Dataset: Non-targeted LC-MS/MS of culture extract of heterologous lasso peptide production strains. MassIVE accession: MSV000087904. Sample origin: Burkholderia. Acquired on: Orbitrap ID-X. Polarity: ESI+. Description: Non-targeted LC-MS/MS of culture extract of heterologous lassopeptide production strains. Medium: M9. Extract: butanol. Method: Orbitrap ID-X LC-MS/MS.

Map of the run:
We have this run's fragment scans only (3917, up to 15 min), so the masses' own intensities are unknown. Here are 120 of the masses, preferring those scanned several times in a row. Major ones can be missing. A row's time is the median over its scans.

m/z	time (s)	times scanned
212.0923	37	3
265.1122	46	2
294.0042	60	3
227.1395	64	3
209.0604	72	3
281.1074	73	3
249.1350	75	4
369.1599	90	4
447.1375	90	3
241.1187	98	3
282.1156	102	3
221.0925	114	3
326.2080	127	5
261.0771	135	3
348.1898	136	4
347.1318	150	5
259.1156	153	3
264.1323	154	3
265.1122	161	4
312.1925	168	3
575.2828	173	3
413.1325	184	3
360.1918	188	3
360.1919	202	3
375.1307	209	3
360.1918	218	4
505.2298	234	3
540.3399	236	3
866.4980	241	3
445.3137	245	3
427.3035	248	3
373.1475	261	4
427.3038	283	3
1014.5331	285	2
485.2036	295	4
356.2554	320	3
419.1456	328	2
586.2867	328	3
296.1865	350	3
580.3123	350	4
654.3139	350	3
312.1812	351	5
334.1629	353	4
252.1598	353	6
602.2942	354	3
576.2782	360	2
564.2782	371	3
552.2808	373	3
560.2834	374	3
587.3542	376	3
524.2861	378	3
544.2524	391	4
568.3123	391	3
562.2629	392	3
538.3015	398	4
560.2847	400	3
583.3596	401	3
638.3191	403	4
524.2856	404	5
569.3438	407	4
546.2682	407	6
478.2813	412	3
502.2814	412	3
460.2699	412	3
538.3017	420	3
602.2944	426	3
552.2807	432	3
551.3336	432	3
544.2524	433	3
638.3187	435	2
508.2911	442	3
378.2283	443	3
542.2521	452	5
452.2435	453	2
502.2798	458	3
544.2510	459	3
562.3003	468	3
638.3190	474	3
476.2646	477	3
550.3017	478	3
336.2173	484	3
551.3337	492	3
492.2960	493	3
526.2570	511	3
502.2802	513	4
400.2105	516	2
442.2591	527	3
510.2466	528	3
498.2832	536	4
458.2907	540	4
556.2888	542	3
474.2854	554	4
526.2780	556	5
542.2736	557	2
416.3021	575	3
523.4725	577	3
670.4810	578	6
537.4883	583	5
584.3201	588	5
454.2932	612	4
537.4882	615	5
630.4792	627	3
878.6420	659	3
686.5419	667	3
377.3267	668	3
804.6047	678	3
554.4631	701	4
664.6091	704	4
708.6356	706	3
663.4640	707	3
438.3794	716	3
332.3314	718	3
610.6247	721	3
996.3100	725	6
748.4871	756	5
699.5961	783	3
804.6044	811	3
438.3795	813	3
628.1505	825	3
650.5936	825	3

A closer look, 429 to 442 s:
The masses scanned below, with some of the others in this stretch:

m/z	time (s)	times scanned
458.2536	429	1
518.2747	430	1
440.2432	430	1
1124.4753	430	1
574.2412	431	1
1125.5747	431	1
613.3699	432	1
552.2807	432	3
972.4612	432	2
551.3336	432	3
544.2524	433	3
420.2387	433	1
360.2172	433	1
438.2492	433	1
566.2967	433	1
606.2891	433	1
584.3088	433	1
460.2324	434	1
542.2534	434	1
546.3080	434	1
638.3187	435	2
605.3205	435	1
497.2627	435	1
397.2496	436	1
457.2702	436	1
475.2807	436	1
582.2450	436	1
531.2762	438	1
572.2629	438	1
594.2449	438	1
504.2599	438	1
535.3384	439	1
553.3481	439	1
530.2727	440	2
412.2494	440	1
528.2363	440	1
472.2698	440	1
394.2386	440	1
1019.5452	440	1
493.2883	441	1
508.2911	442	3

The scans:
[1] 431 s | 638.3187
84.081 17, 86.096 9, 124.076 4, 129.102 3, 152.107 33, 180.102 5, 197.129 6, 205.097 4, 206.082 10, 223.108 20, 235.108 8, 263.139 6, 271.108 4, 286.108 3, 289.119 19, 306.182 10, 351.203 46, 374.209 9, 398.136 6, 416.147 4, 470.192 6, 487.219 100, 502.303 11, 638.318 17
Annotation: Likely formula C33H43N5O8 ([M+H]+, ion C33H44N5O8+). Confidence 0.84.
Assigned peaks: m/z 638.318 C33H44N5O8+ (precursor); m/z 502.303 C26H40N5O5+ (loss of C7H4O3); m/z 487.219 C24H31N4O7+ (loss of C9H13NO); m/z 470.192 C24H28N3O7+ (loss of C9H16N2O); m/z 351.203 C17H27N4O4+; m/z 306.182 C16H24N3O3+; m/z 289.119 C15H17N2O4+; m/z 271.108 C15H15N2O3+; m/z 263.139 C14H19N2O3+; m/z 235.108 C12H15N2O3+; m/z 223.108 C11H15N2O3+; m/z 206.082 C11H12NO3+; m/z 205.097 C11H13N2O2+; m/z 197.129 C10H17N2O2+; m/z 180.102 C10H14NO2+; m/z 152.107 C9H14NO+; m/z 124.076 C7H10NO+; m/z 86.096 C5H12N+; m/z 84.081 C5H10N+

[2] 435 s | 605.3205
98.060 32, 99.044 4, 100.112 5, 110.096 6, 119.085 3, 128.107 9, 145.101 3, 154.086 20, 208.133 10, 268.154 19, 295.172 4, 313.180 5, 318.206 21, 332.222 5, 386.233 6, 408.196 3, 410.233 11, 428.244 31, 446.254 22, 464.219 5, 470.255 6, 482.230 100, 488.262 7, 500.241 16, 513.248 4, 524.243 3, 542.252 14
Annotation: Low-mass fragments fit 128.107 C7H14NO+, 110.096 C7H12N+.

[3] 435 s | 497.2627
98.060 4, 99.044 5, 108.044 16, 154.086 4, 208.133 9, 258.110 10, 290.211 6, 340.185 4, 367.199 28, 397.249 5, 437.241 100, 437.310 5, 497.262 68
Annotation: Ion formula probably C26H38N2NaO6+. Confidence 0.68.
Assigned peaks: m/z 497.262 C26H38N2NaO6+ (precursor); m/z 437.241 C24H34N2NaO4+ (loss of C2H4O2); m/z 397.249 C24H33N2O3+ (loss of C2H5NaO3); m/z 367.199 C20H28N2NaO3+ (loss of C6H10O3); m/z 290.211 C18H28NO2+; m/z 258.110 C13H17NNaO3+; m/z 208.133 C12H18NO2+; m/z 108.044 C6H6NO+; m/z 99.044 C5H7O2+; m/z 98.060 C5H8NO+

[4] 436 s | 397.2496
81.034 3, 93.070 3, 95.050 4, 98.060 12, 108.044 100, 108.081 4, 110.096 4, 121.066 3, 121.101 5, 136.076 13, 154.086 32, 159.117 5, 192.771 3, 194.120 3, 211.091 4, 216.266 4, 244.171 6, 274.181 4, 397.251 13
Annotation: Composition C24H33N2O3+; not identified further. Confidence 0.93.
Assigned peaks: m/z 397.251 C24H33N2O3+ (precursor); m/z 159.117 C12H15+; m/z 154.086 C8H12NO2+; m/z 136.076 C8H10NO+; m/z 121.101 C9H13+; m/z 108.081 C7H10N+; m/z 108.044 C6H6NO+; m/z 98.060 C5H8NO+; m/z 95.050 C6H7O+

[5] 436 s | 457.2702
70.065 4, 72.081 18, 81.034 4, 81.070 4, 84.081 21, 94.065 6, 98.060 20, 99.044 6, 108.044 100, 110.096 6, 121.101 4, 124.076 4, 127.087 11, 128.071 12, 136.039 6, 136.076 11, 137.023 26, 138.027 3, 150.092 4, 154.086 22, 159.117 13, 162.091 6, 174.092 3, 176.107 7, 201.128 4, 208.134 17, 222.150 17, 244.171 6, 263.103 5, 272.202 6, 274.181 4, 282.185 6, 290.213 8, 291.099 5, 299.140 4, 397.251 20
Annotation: Ion formula probably C26H37N2O5+. Confidence 0.72.
Assigned peaks: m/z 282.185 C19H24NO+ (loss of C7H13NO4); m/z 263.103 C13H15N2O4+ (loss of C13H22O); m/z 244.171 C16H22NO+; m/z 222.150 C13H20NO2+; m/z 208.134 C12H18NO2+; m/z 201.128 C14H17O+; m/z 176.107 C11H14NO+; m/z 162.091 C10H12NO+; m/z 159.117 C12H15+; m/z 154.086 C8H12NO2+; m/z 137.023 C7H5O3+; m/z 136.076 C8H10NO+; m/z 136.039 C7H6NO2+; m/z 128.071 C6H10NO2+; m/z 127.087 C6H11N2O+; m/z 124.076 C7H10NO+; m/z 110.096 C7H12N+; m/z 108.044 C6H6NO+; m/z 99.044 C5H7O2+; m/z 98.060 C5H8NO+; m/z 94.065 C6H8N+; m/z 84.081 C5H10N+; m/z 81.034 C5H5O+; m/z 72.081 C4H10N+; m/z 70.065 C4H8N+

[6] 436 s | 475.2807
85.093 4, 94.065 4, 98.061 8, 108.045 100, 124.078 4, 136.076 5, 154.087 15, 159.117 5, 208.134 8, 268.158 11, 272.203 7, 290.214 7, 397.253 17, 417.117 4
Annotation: Low-mass fragments fit 108.045 C6H6NO+, 98.061 C5H8NO+.

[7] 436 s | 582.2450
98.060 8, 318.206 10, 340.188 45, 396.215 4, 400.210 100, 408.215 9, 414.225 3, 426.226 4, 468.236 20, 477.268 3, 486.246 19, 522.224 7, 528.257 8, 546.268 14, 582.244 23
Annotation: Ion formula probably C27H42ClNNaO9+. Confidence 0.64.
Assigned peaks: m/z 582.244 C27H42ClNNaO9+ (precursor); m/z 546.268 C27H41NNaO9+ (loss of HCl); m/z 522.224 C25H38ClNNaO7+ (loss of C2H4O2); m/z 408.215 C19H35ClNO6+ (loss of C8H7NaO3); m/z 318.206 C19H28NO3+; m/z 98.060 C5H8NO+
Structure candidates for C27H42ClNO9 [M+Na]+, most likely first: CC(=O)OC(C)C=CC(=O)NC1CC(C)C(CC=C(C)C=CC2OC(O)(CO)CC(O)(CCl)C2O)OC1C (in silico), p=0.11; not listed, p=0.89

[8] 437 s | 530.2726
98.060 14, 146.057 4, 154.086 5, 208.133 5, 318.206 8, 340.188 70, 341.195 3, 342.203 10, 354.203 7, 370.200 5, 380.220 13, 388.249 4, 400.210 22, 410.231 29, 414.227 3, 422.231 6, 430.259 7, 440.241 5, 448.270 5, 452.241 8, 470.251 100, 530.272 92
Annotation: C27H41NO8, [M+Na]+, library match (level 2). SMILES CC(=O)OC(C)C=CC(=O)NC1CC(C)C(CC=C(C)C=CC2OC(C)(O)CC3(CO3)C2O)OC1C.
Assigned peaks: m/z 530.272 C27H41NNaO8+ (precursor); m/z 470.251 C25H37NNaO6+ (loss of C2H4O2); m/z 452.241 C25H35NNaO5+ (loss of C2H6O3); m/z 430.259 C25H36NO5+ (loss of C2H5NaO3); m/z 380.220 C22H31NNaO3+ (loss of C5H10O5); m/z 354.203 C20H29NNaO3+ (loss of C7H12O5); m/z 342.203 C19H29NNaO3+ (loss of C8H12O5); m/z 340.188 C19H27NNaO3+ (loss of C8H14O5); m/z 318.206 C19H28NO3+; m/z 208.133 C12H18NO2+; m/z 154.086 C8H12NO2+; m/z 146.057 C7H9NNaO+; m/z 98.060 C5H8NO+

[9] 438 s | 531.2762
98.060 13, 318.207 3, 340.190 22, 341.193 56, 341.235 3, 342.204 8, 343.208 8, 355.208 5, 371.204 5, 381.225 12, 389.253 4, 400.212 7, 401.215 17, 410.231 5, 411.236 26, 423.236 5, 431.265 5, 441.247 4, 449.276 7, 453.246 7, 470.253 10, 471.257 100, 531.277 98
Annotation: [M+Na]+ of C27H41NO8; a weak lead is CC(=O)OC(C)C=CC(=O)NC1CC(C)C(CC=C(C)C=CC2OC(C)(O)CC3(CO3)C2O)OC1C or something close to it. The selected precursor is its M+1 isotope peak. Confidence 0.51.

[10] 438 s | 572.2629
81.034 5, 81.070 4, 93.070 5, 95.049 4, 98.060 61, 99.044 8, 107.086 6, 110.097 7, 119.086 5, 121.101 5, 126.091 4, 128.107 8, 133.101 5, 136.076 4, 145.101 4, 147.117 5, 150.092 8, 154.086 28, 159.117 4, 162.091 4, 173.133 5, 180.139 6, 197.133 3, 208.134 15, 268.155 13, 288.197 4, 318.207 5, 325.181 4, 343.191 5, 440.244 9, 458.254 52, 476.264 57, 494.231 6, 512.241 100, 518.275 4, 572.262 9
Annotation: Likely formula C28H42ClNO9 ([M+H]+, ion C28H43ClNO9+). Confidence 0.88.
Assigned peaks: m/z 572.262 C28H43ClNO9+ (precursor); m/z 518.275 C28H40NO8+; m/z 512.241 C26H39ClNO7+ (loss of C2H4O2); m/z 494.231 C26H37ClNO6+ (loss of C2H6O3); m/z 476.264 C26H38NO7+ (loss of C2H5ClO2); m/z 458.254 C26H36NO6+; m/z 440.244 C26H34NO5+; m/z 343.191 C21H27O4+; m/z 318.207 C19H28NO3+; m/z 268.155 C14H22NO4+; m/z 208.134 C12H18NO2+; m/z 180.139 C11H18NO+; m/z 173.133 C13H17+; m/z 162.091 C10H12NO+; m/z 154.086 C8H12NO2+; m/z 150.092 C9H12NO+; m/z 147.117 C11H15+; m/z 133.101 C10H13+; m/z 128.107 C7H14NO+; m/z 121.101 C9H13+; m/z 119.086 C9H11+; m/z 110.097 C7H12N+; m/z 107.086 C8H11+; m/z 99.044 C5H7O2+; m/z 98.060 C5H8NO+; m/z 93.070 C7H9+; m/z 81.070 C6H9+; m/z 81.034 C5H5O+
Structure candidates for C28H42ClNO9 [M+H]+, most likely first: Thailanstatin B, CC(=O)OC(C)C=CC(=O)NC1CC(C)C(CC=C(C)C=CC2OC(CC(=O)O)CC(O)(CCl)C2O)OC1C, p=0.56; not listed, p=0.44

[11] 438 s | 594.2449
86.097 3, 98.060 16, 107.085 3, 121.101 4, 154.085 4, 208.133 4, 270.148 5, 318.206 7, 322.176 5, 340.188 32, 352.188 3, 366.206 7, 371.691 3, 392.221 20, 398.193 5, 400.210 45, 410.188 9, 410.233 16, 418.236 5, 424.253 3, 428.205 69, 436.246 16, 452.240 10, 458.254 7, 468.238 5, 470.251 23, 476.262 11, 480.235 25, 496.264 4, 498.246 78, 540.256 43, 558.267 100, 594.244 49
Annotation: Comes out with scan 10, and together they fit one molecule, C28H42ClNO9, as [M+H]+ there and [M+Na]+ here. [M+Na]+ of C28H42ClNO9; a weak lead is Thailanstatin B, CC(=O)OC(C)C=CC(=O)NC1CC(C)C(CC=C(C)C=CC2OC(CC(=O)O)CC(O)(CCl)C2O)OC1C or something close to it. Confidence 0.52.
Assigned peaks: m/z 594.244 C28H42ClNNaO9+ (precursor); m/z 558.267 C28H41NNaO9+ (loss of HCl); m/z 470.251 C25H37NNaO6+ (loss of C3H5ClO3); m/z 458.254 C26H36NO6+; m/z 410.233 C25H32NO4+; m/z 410.188 C25H29ClNO2+; m/z 322.176 C19H25NNaO2+; m/z 318.206 C19H28NO3+; m/z 154.085 C8H12NO2+; m/z 98.060 C5H8NO+
Structure candidates for C28H42ClNO9 [M+Na]+, most likely first: Thailanstatin B, CC(=O)OC(C)C=CC(=O)NC1CC(C)C(CC=C(C)C=CC2OC(CC(=O)O)CC(O)(CCl)C2O)OC1C, p=0.41; not listed, p=0.59

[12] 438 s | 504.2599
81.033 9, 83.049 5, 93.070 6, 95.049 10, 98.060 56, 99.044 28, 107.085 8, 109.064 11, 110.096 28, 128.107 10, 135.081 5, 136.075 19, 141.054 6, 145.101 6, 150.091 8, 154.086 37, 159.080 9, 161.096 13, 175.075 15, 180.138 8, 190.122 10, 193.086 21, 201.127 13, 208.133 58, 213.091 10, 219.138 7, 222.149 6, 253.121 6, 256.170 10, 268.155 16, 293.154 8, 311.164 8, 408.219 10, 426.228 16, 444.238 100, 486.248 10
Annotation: Composition C27H38NO8+; not identified further. Confidence 1.00.
Assigned peaks: m/z 486.248 C27H36NO7+ (loss of H2O); m/z 444.238 C25H34NO6+ (loss of C2H4O2); m/z 426.228 C25H32NO5+ (loss of C2H6O3); m/z 311.164 C20H23O3+ (loss of C7H15NO5); m/z 293.154 C20H21O2+; m/z 268.155 C14H22NO4+; m/z 256.170 C17H22NO+; m/z 253.121 C17H17O2+; m/z 222.149 C13H20NO2+; m/z 219.138 C14H19O2+; m/z 213.091 C14H13O2+; m/z 208.133 C12H18NO2+; m/z 201.127 C14H17O+; m/z 193.086 C11H13O3+; m/z 190.122 C12H16NO+; m/z 180.138 C11H18NO+; m/z 175.075 C11H11O2+; m/z 161.096 C11H13O+; m/z 159.080 C11H11O+; m/z 154.086 C8H12NO2+; m/z 150.091 C9H12NO+; m/z 145.101 C11H13+; m/z 141.054 C7H9O3+; m/z 136.075 C8H10NO+; m/z 135.081 C9H11O+; m/z 128.107 C7H14NO+; m/z 110.096 C7H12N+; m/z 109.064 C7H9O+; m/z 107.085 C8H11+; m/z 99.044 C5H7O2+; m/z 98.060 C5H8NO+; m/z 95.049 C6H7O+; m/z 93.070 C7H9+; m/z 83.049 C5H7O+; m/z 81.033 C5H5O+

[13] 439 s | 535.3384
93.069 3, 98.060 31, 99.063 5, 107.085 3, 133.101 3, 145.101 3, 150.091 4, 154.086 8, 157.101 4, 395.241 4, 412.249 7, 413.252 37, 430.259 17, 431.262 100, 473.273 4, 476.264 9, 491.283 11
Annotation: Ion formula probably C29H47N2O7+.

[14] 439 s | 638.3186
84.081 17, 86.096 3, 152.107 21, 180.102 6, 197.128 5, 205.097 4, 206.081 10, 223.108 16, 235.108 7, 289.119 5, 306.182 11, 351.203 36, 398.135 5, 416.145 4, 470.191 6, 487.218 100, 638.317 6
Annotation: Likely formula C33H43N5O8 ([M+H]+, ion C33H44N5O8+). Confidence 0.84.
Assigned peaks: m/z 638.317 C33H44N5O8+ (precursor); m/z 487.218 C24H31N4O7+ (loss of C9H13NO); m/z 470.191 C24H28N3O7+ (loss of C9H16N2O); m/z 398.135 C20H20N3O6+; m/z 306.182 C16H24N3O3+; m/z 289.119 C15H17N2O4+; m/z 235.108 C12H15N2O3+; m/z 223.108 C11H15N2O3+; m/z 206.081 C11H12NO3+; m/z 197.128 C10H17N2O2+; m/z 180.102 C10H14NO2+; m/z 152.107 C9H14NO+; m/z 84.081 C5H10N+

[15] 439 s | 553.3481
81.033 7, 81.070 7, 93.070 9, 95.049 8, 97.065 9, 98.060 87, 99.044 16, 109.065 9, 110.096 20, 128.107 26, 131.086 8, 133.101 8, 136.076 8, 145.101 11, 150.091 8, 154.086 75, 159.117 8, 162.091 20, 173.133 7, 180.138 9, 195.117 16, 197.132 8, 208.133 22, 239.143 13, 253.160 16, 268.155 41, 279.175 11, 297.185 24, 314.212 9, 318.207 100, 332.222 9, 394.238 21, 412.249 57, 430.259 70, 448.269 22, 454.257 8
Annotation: Likely formula C29H45NO8 ([M+NH4]+, ion C29H49N2O8+). Confidence 0.98.
Assigned peaks: m/z 454.257 C27H36NO5+; m/z 448.269 C25H38NO6+ (loss of C4H11NO2); m/z 332.222 C20H30NO3+; m/z 318.207 C19H28NO3+; m/z 314.212 C20H28NO2+; m/z 297.185 C20H25O2+; m/z 279.175 C20H23O+; m/z 268.155 C14H22NO4+; m/z 253.160 C18H21O+; m/z 239.143 C17H19O+; m/z 208.133 C12H18NO2+; m/z 197.132 C15H17+; m/z 195.117 C15H15+; m/z 180.138 C11H18NO+; m/z 173.133 C13H17+; m/z 162.091 C10H12NO+; m/z 159.117 C12H15+; m/z 154.086 C8H12NO2+; m/z 150.091 C9H12NO+; m/z 145.101 C11H13+; m/z 136.076 C8H10NO+; m/z 133.101 C10H13+; m/z 131.086 C10H11+; m/z 128.107 C7H14NO+; m/z 110.096 C7H12N+; m/z 109.065 C7H9O+; m/z 99.044 C5H7O2+; m/z 98.060 C5H8NO+; m/z 97.065 C6H9O+; m/z 95.049 C6H7O+; m/z 93.070 C7H9+; m/z 81.070 C6H9+; m/z 81.033 C5H5O+

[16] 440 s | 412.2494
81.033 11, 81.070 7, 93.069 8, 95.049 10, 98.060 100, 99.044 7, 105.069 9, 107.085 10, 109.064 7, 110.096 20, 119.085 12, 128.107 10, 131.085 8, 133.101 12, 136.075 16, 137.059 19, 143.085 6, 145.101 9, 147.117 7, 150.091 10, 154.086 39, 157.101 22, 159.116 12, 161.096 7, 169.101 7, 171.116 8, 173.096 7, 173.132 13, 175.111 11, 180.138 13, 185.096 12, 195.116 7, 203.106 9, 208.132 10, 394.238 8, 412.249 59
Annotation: Composition C25H34NO4+; not identified further. Possibly formed in the source. Confidence 0.98.
Assigned peaks: m/z 412.249 C25H34NO4+ (precursor); m/z 394.238 C25H32NO3+ (loss of H2O); m/z 208.132 C12H18NO2+; m/z 203.106 C13H15O2+; m/z 195.116 C15H15+; m/z 185.096 C13H13O+; m/z 180.138 C11H18NO+; m/z 175.111 C12H15O+; m/z 173.132 C13H17+; m/z 173.096 C12H13O+; m/z 171.116 C13H15+; m/z 169.101 C13H13+; m/z 161.096 C11H13O+; m/z 159.116 C12H15+; m/z 157.101 C12H13+; m/z 154.086 C8H12NO2+; m/z 150.091 C9H12NO+; m/z 147.117 C11H15+; m/z 145.101 C11H13+; m/z 143.085 C11H11+; m/z 137.059 C8H9O2+; m/z 136.075 C8H10NO+; m/z 133.101 C10H13+; m/z 131.085 C10H11+; m/z 128.107 C7H14NO+; m/z 119.085 C9H11+; m/z 110.096 C7H12N+; m/z 109.064 C7H9O+; m/z 107.085 C8H11+; m/z 105.069 C8H9+; m/z 99.044 C5H7O2+; m/z 98.060 C5H8NO+; m/z 95.049 C6H7O+; m/z 93.069 C7H9+; m/z 81.070 C6H9+; m/z 81.033 C5H5O+

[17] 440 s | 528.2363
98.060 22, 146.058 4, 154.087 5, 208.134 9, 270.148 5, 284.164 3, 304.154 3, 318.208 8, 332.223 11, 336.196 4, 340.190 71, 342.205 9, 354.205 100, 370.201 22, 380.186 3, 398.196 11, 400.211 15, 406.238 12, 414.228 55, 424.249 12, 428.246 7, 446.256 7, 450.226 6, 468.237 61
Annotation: Likely formula C27H39NO7 ([M+K]+, ion C27H39KNO7+). This ion alone may not settle the call. Confidence 0.72.
Assigned peaks: m/z 424.249 C26H34NO4+; m/z 414.228 C24H32NO5+ (loss of C3H7KO2); m/z 406.238 C26H32NO3+; m/z 400.211 C23H30NO5+ (loss of C4H9KO2); m/z 398.196 C23H28NO5+; m/z 370.201 C22H28NO4+ (loss of C5H11KO3); m/z 332.223 C20H30NO3+ (loss of C7H9KO4); m/z 208.134 C12H18NO2+; m/z 154.087 C8H12NO2+; m/z 98.060 C5H8NO+

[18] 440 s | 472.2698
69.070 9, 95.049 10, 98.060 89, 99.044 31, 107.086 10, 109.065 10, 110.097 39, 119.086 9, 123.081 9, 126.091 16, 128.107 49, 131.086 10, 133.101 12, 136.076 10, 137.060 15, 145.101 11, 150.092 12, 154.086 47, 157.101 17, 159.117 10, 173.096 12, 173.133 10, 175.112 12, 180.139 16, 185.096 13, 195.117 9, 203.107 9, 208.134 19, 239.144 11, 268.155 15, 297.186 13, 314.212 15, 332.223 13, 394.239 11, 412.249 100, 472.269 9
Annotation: Composition C27H38NO6+; not identified further. Confidence 1.00.
Assigned peaks: m/z 472.269 C27H38NO6+ (precursor); m/z 412.249 C25H34NO4+ (loss of C2H4O2); m/z 394.239 C25H32NO3+ (loss of C2H6O3); m/z 332.223 C20H30NO3+ (loss of C7H8O3); m/z 314.212 C20H28NO2+ (loss of C7H10O4); m/z 297.186 C20H25O2+ (loss of C7H13NO4); m/z 268.155 C14H22NO4+; m/z 239.144 C17H19O+; m/z 208.134 C12H18NO2+; m/z 203.107 C13H15O2+; m/z 195.117 C15H15+; m/z 185.096 C13H13O+; m/z 180.139 C11H18NO+; m/z 175.112 C12H15O+; m/z 173.133 C13H17+; m/z 173.096 C12H13O+; m/z 159.117 C12H15+; m/z 157.101 C12H13+; m/z 154.086 C8H12NO2+; m/z 150.092 C9H12NO+; m/z 145.101 C11H13+; m/z 137.060 C8H9O2+; m/z 136.076 C8H10NO+; m/z 133.101 C10H13+; m/z 131.086 C10H11+; m/z 128.107 C7H14NO+; m/z 126.091 C7H12NO+; m/z 123.081 C8H11O+; m/z 119.086 C9H11+; m/z 110.097 C7H12N+; m/z 109.065 C7H9O+; m/z 107.086 C8H11+; m/z 99.044 C5H7O2+; m/z 98.060 C5H8NO+; m/z 95.049 C6H7O+; m/z 69.070 C5H9+

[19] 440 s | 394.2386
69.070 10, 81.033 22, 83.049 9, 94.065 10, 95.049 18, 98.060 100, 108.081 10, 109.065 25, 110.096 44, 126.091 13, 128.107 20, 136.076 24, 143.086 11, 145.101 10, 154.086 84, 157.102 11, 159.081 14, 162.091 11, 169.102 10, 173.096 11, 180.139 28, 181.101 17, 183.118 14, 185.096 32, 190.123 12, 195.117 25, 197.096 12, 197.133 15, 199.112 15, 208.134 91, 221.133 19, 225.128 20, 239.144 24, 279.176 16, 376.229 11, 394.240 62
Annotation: Composition C25H32NO3+; not identified further. This ion alone may not settle the call. Confidence 0.94.
Assigned peaks: m/z 394.240 C25H32NO3+ (precursor); m/z 376.229 C25H30NO2+ (loss of H2O); m/z 239.144 C17H19O+ (loss of C8H13NO2); m/z 225.128 C16H17O+ (loss of C9H15NO2); m/z 221.133 C17H17+ (loss of C8H15NO3); m/z 208.134 C12H18NO2+ (loss of C13H14O); m/z 199.112 C14H15O+ (loss of C11H17NO2); m/z 197.133 C15H17+ (loss of C10H15NO3); m/z 197.096 C14H13O+ (loss of C11H19NO2); m/z 195.117 C15H15+ (loss of C10H17NO3); m/z 190.123 C12H16NO+; m/z 185.096 C13H13O+; m/z 183.118 C14H15+; m/z 181.101 C14H13+; m/z 180.139 C11H18NO+; m/z 173.096 C12H13O+; m/z 169.102 C13H13+; m/z 162.091 C10H12NO+; m/z 159.081 C11H11O+; m/z 157.102 C12H13+; m/z 154.086 C8H12NO2+; m/z 145.101 C11H13+; m/z 143.086 C11H11+; m/z 136.076 C8H10NO+; m/z 128.107 C7H14NO+; m/z 126.091 C7H12NO+; m/z 110.096 C7H12N+; m/z 109.065 C7H9O+; m/z 108.081 C7H10N+; m/z 98.060 C5H8NO+; m/z 95.049 C6H7O+; m/z 94.065 C6H8N+; m/z 83.049 C5H7O+; m/z 81.033 C5H5O+; m/z 69.070 C5H9+

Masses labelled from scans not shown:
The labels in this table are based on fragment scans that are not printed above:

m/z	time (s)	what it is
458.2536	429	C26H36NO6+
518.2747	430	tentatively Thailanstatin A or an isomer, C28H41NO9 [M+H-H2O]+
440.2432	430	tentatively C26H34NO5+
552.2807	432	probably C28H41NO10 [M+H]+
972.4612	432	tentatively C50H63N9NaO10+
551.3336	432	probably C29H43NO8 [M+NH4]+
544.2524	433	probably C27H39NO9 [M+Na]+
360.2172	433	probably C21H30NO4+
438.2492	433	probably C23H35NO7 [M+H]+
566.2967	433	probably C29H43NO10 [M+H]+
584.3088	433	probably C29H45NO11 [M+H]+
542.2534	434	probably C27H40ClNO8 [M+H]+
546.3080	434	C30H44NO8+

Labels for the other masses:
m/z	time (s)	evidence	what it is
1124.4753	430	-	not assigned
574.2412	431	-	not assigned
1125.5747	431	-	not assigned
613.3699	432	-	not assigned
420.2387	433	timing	probably [M+H-H2O]+ of the molecule that gives 438.2492 (C23H35NO7)
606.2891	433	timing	probably [M+Na]+ of the molecule that gives 584.3088 (C29H45NO11)
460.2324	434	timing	probably [M+Na]+ of the molecule that gives 438.2492 (C23H35NO7)
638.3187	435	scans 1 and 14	probably C33H43N5O8 [M+H]+
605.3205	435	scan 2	not assigned
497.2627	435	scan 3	tentatively C26H38N2NaO6+
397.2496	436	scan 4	C24H33N2O3+
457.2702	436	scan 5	tentatively C26H37N2O5+
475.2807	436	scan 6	not assigned
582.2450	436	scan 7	tentatively C27H42ClNNaO9+
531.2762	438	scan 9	perhaps an isotope peak of C27H41NNaO8+
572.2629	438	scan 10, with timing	probably [M+H]+ of the molecule that gives 594.2449 (tentatively Thailanstatin B or an isomer)
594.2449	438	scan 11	tentatively Thailanstatin B or an isomer, C28H42ClNO9 [M+Na]+
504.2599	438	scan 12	C27H38NO8+
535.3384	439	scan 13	tentatively C29H47N2O7+
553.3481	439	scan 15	probably C29H45NO8 [M+NH4]+
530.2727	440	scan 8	putatively CC(=O)OC(C)C=CC(=O)NC1CC(C)C(CC=C(C)C=CC2OC(C)(O)CC3(CO3)C2O)OC1C, C27H41NO8 [M+Na]+
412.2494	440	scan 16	C25H34NO4+
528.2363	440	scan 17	probably C27H39NO7 [M+K]+
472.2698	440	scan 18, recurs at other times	C27H38NO6+ (perhaps background, or a peak's tail)
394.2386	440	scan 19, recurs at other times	probably C25H32NO3+ (perhaps background, or a peak's tail)
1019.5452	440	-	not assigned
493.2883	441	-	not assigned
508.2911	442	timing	probably [M+H]+ of the molecule that gives 530.2727 (C27H41NO8)

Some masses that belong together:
- At 433 s, 3 masses probably come from one molecule, C23H35NO7: 438.2492 [M+H]+, 460.2324 [M+Na]+ and 420.2387 [M+H-H2O]+.
- At 433 s, 2 masses probably come from one molecule, C29H45NO11: 584.3088 [M+H]+ and 606.2891 [M+Na]+.
- At 438 s, 2 masses probably come from one molecule, tentatively Thailanstatin B or an isomer (C28H42ClNO9): 594.2449 [M+Na]+ and 572.2629 [M+H]+.
- At 440 s, 2 masses probably come from one molecule, putatively CC(=O)OC(C)C=CC(=O)NC1CC(C)C(CC=C(C)C=CC2OC(C)(O)CC3(CO3)C2O)OC1C (C27H41NO8): 530.2727 [M+Na]+ and 508.2911 [M+H]+.